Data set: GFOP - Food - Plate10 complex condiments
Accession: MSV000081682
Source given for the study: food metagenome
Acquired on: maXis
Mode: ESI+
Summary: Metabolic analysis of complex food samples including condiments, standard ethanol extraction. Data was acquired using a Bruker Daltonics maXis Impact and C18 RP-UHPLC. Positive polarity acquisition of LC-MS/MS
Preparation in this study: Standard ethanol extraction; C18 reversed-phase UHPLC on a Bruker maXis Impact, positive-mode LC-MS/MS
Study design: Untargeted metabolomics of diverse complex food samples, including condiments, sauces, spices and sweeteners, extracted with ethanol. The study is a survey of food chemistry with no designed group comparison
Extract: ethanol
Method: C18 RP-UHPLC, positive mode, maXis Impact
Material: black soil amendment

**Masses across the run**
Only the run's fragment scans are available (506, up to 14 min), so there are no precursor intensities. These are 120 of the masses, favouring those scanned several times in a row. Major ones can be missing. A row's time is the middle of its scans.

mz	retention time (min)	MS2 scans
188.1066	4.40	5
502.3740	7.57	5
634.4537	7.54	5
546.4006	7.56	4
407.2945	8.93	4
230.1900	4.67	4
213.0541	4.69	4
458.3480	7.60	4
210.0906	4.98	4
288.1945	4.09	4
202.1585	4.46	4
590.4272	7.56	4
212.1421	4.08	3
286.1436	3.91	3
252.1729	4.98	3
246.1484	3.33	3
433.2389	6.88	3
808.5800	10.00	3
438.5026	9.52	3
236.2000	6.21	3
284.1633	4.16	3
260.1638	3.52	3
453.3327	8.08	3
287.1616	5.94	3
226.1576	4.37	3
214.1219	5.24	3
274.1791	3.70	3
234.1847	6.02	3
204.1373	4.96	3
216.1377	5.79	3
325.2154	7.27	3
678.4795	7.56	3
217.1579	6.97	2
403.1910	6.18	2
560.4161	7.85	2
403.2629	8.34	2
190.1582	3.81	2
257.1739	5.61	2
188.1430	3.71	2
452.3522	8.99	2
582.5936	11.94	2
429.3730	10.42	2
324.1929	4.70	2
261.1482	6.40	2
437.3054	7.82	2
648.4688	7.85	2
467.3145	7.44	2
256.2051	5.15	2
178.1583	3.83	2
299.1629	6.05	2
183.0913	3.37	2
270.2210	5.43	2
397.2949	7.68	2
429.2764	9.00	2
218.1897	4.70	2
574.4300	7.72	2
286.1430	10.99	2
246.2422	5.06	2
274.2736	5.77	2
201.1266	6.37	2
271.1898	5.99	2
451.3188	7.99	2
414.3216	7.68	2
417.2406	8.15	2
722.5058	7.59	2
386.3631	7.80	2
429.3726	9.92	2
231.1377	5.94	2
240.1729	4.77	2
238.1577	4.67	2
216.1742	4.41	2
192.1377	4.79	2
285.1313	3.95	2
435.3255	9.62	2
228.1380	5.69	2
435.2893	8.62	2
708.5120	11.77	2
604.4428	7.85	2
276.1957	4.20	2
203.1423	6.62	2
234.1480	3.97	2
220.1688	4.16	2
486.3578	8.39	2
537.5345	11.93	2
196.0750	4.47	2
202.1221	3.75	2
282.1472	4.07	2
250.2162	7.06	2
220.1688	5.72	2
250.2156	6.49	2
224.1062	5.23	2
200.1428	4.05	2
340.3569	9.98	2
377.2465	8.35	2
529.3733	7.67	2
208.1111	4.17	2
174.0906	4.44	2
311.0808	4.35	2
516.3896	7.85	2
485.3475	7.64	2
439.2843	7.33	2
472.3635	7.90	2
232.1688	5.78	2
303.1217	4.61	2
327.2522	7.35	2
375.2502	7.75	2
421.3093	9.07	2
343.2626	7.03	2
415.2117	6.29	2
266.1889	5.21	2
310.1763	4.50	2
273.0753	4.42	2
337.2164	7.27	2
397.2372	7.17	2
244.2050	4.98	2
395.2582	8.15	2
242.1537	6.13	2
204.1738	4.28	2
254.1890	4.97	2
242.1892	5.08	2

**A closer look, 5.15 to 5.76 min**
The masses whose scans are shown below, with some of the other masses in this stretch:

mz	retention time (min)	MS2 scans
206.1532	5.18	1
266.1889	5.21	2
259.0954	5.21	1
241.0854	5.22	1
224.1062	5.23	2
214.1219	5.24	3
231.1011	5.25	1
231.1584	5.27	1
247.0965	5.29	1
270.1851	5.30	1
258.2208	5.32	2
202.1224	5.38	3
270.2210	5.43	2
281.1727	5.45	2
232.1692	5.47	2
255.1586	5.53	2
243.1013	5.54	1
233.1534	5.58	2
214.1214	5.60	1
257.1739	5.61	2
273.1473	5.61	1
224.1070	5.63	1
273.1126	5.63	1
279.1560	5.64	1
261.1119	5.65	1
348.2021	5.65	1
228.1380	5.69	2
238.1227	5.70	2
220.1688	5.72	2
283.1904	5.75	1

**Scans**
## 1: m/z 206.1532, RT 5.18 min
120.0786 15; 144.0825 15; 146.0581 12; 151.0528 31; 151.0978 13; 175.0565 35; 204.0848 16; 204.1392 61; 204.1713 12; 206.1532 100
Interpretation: Ion formula probably C13H20NO+. This spectrum alone may not be enough to confirm it.

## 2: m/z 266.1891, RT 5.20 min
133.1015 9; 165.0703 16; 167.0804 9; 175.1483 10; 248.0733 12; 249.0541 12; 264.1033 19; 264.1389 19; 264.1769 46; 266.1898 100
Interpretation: Low-mass fragments fit 133.1015 C10H13+.

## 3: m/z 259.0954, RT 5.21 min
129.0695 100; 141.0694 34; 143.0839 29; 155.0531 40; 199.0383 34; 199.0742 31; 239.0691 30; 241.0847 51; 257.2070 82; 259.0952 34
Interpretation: Ion formula probably C15H15O4+.

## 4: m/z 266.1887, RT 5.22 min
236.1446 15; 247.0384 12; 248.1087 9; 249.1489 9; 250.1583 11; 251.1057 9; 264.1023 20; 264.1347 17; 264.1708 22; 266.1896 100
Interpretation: Not annotated.

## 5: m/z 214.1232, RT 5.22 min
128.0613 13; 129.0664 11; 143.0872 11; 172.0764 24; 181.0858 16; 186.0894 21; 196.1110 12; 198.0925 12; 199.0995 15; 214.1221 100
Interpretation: Mass differences fit C3H6 to 172.0764.

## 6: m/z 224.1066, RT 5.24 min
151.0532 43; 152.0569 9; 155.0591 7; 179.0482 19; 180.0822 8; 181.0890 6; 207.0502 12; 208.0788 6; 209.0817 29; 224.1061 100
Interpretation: Mass differences fit C2H7N to 179.0482.

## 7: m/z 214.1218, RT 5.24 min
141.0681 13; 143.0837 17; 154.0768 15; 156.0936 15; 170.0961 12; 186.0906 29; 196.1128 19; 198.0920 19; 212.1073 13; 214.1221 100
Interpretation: Ion formula probably C14H16NO+.

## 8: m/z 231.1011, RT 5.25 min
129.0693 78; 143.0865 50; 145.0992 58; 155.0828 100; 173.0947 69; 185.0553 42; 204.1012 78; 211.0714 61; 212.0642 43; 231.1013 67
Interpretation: Ion formula probably C14H15O3+.

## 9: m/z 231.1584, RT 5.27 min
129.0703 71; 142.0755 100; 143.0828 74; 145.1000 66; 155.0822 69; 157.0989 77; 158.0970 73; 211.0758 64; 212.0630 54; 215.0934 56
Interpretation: No annotation.

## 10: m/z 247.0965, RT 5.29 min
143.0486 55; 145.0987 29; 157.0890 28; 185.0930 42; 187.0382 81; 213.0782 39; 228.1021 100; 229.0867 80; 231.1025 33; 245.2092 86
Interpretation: The ion is C14H15O4+.

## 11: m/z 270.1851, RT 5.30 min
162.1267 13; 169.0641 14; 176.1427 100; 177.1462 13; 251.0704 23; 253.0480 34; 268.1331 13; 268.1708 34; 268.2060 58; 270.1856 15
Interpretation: Likely formula C18H23NO ([M+H]+, ion C18H24NO+).

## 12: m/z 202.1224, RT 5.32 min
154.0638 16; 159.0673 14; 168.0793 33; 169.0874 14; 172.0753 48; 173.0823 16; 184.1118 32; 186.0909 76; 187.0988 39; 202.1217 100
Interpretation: Likely formula C13H15NO ([M+H]+, ion C13H16NO+). (p = 0.72). Likely class: Quinolines and derivatives.
Fragment ions: 202.1217 C13H16NO+ (precursor) | 187.0988 C12H13NO+• | 186.0909 C12H12NO+ (loss of CH4) | 184.1118 C13H14N+ (loss of H2O) | 173.0823 C11H11NO+• | 172.0753 C11H10NO+ (loss of C2H6) | 169.0874 C12H11N+• | 159.0673 C10H9NO+•

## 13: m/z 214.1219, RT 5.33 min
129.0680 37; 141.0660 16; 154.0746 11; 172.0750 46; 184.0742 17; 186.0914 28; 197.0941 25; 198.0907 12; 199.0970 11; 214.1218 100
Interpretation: Mass differences fit NH3 to 197.0941, C2H4 to 186.0914, C3H6 to 172.0750.

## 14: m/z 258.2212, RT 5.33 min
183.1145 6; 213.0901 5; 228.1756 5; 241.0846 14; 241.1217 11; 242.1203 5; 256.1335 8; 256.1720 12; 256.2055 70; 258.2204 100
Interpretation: Ion formula probably C18H28N+.

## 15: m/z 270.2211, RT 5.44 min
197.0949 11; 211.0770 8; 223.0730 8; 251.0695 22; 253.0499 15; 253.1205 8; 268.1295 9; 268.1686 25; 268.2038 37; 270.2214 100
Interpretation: Unknown.

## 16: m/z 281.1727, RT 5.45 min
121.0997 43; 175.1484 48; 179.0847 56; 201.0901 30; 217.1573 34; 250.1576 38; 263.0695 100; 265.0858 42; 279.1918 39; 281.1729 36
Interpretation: Mass differences fit CH2O2 + H2O to 217.1573.

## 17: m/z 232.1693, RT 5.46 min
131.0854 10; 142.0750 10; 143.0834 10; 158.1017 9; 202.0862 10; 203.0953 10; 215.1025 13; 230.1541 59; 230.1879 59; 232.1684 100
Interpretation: Ion formula probably C15H22NO+.

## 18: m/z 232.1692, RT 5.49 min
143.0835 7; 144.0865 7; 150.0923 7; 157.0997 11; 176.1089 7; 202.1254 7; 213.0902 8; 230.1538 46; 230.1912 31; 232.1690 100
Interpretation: Ion formula probably C15H22NO+.

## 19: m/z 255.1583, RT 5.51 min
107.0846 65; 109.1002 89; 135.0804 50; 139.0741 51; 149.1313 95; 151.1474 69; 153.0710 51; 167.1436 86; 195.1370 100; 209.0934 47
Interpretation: Ion formula probably C14H23O4+.

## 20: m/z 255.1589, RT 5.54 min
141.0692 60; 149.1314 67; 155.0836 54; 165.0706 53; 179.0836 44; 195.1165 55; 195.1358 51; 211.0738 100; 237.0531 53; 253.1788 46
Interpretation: The ion is C14H23O4+. This scan alone may not settle the call. Much of the strong signal is not assigned to this ion.

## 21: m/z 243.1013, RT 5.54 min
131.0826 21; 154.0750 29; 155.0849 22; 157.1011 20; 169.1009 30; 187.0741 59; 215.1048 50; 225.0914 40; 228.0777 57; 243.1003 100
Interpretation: The ion is C15H15O3+. (p = 0.98).
Chance of each structure for C15H14O3 [M+H]+: Dunnione, (S)-, CC1OC2=C(C(=O)C(=O)c3ccccc32)C1(C)C, p=46% | 1,5,8-trimethyl-1,2-dihydrobenzo[e][1]benzofuran-6,7-dione, CC1=Cc2c(c(C)cc3c2C(C)CO3)C(=O)C1=O, p=12% | CC1=C2OCC(C)c3ccc(C)c(c32)C(=O)C1=O, p=11% | other, p=31%
Fragment ions: 243.1003 C15H15O3+ (precursor) | 228.0777 C14H12O3+• | 225.0914 C15H13O2+ (loss of H2O) | 187.0741 C12H11O2+ (loss of C3H4O) | 169.1009 C13H13+ (loss of C2H2O3) | 157.1011 C12H13+ (loss of C3H2O3) | 155.0849 C12H11+ (loss of C3H4O3)

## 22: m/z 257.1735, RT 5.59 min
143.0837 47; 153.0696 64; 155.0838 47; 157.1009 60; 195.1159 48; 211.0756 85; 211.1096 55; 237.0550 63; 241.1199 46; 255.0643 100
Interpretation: Unknown.

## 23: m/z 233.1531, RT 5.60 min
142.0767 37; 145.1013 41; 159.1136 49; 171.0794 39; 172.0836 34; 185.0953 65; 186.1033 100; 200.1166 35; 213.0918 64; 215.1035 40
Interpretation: Low-mass fragments fit 145.1013 C11H13+.

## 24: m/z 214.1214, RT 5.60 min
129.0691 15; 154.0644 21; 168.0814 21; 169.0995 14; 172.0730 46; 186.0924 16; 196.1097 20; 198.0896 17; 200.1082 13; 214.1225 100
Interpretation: Mass differences fit H2O to 196.1097, CH3NO to 169.0995. Low-mass fragments fit 129.0691 C10H9+.

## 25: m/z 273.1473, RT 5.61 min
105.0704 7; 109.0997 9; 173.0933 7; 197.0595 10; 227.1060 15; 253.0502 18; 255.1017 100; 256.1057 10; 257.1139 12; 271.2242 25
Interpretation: Mass differences fit C2H6O to 227.1060. Low-mass fragments fit 105.0704 C8H9+.

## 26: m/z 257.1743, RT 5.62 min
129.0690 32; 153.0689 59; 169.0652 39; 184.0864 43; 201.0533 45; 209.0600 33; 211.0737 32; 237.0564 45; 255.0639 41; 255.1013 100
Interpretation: Unknown.

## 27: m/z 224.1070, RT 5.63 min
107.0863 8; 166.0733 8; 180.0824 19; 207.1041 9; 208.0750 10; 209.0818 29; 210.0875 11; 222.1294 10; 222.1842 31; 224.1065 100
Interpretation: The ion is C15H14NO+.

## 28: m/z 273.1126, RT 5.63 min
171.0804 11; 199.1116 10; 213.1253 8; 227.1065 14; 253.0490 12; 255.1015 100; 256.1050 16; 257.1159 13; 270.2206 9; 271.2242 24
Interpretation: Likely formula C16H16O4 ([M+H]+, ion C16H17O4+). (p = 0.80).
Fragment ions: 255.1015 C16H15O3+ (loss of H2O) | 227.1065 C15H15O2+ (loss of CH2O2) | 199.1116 C14H15O+ (loss of C2H2O3) | 171.0804 C12H11O+

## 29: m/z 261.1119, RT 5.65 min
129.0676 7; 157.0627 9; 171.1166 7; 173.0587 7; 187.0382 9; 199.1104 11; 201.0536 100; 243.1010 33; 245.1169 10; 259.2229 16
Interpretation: Likely formula C15H16O4 ([M+H]+, ion C15H17O4+). (p = 0.75).
Fragment ions: 243.1010 C15H15O3+ (loss of H2O) | 201.0536 C12H9O3+ (loss of C3H8O) | 199.1104 C14H15O+ (loss of CH2O3) | 187.0382 C11H7O3+ (loss of C4H10O) | 173.0587 C11H9O2+ (loss of C4H8O2) | 171.1166 C13H15+ (loss of C2H2O4)

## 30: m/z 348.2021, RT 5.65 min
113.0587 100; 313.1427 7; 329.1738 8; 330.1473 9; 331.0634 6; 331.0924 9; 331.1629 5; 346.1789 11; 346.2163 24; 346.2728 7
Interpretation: Ion formula probably C16H30NO7+. (p = 0.58).
Chance of each structure for C16H26O7 [M+NH4]+: Tetraethylene glycol dimethacrylate, C=C(C)C(=O)OCCOCCOCCOCCOC(=O)C(=C)C, p=38% | other, p=62%
Fragment ions: 113.0587 C6H9O2+

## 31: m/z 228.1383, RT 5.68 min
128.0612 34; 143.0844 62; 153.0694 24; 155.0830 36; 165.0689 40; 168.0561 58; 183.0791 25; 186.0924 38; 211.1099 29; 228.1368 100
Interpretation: Ranked ion formulas (unconfirmed): C15H18NO+, score 0.95. Top candidate: [M+H]+ of C15H17NO. Assuming C15H18NO+: assigned ions: 165.0689 C13H9+, 153.0694 C12H9+, 143.0844 C11H11+. Mass differences fit C2H7N to 183.0791.

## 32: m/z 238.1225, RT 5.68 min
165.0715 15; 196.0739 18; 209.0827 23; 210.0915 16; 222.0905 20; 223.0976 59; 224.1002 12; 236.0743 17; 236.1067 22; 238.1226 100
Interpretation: Ranked ion formulas (unconfirmed): C16H16NO+, score 0.93. Top candidate: [M+H]+ of C16H15NO. Assuming C16H16NO+: assigned ions: 222.0905 C15H12NO+, 210.0915 C14H12NO+. Mass differences fit C2H4 to 210.0915.

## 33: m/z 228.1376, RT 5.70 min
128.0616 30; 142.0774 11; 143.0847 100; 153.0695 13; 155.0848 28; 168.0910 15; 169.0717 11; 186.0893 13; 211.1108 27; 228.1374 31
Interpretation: The ion is C15H18NO+. (p = 0.99).
Fragment ions: 228.1374 C15H18NO+ (precursor) | 211.1108 C15H15O+ (loss of NH3) | 155.0848 C12H11+ (loss of C3H7NO) | 153.0695 C12H9+ (loss of C3H9NO) | 143.0847 C11H11+ (loss of C4H7NO) | 142.0774 C11H10+• | 128.0616 C10H8+•

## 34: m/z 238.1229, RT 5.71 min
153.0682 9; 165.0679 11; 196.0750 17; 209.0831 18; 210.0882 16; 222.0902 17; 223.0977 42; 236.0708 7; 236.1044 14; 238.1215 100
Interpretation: Ion formula probably C16H16NO+. (p = 0.80).
Fragment ions: 238.1215 C16H16NO+ (precursor) | 223.0977 C15H13NO+• | 222.0902 C15H12NO+ (loss of CH4) | 209.0831 C14H11NO+• | 196.0750 C13H10NO+ (loss of C3H6)

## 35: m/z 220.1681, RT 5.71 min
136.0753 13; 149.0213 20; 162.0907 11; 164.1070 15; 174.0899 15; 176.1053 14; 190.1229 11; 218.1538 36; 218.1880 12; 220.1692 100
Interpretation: Ion formula probably C14H22NO+. This scan alone may not settle the call.

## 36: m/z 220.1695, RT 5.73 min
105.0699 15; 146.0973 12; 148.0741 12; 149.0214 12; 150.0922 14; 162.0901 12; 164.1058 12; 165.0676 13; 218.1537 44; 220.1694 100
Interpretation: Likely formula C14H21NO ([M+H]+, ion C14H22NO+).

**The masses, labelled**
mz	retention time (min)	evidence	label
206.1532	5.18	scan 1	tentatively C13H20NO+
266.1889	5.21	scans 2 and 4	not assigned
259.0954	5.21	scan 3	tentatively C15H15O4+
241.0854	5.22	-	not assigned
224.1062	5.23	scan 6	not assigned
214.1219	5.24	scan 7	tentatively C14H16NO+
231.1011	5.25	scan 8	tentatively C14H15O3+
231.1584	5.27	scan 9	not assigned
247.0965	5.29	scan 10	probably C14H15O4+
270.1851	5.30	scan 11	probably C18H23NO [M+H]+
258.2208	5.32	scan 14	tentatively C18H28N+
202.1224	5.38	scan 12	probably C13H15NO [M+H]+
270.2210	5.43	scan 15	not assigned
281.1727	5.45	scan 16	not assigned
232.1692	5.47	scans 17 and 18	tentatively C15H22NO+
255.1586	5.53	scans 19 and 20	tentatively C14H23O4+
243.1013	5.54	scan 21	C15H15O3+
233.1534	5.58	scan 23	not assigned
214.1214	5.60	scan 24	not assigned
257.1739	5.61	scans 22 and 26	not assigned
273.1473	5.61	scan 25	not assigned
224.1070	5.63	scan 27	probably C15H14NO+
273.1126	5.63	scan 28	probably C16H16O4 [M+H]+
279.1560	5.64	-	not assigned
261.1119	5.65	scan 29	probably C15H16O4 [M+H]+
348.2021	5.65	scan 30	tentatively C16H30NO7+
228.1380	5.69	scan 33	C15H18NO+
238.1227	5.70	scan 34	tentatively C16H16NO+
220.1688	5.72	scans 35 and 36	probably C14H21NO [M+H]+
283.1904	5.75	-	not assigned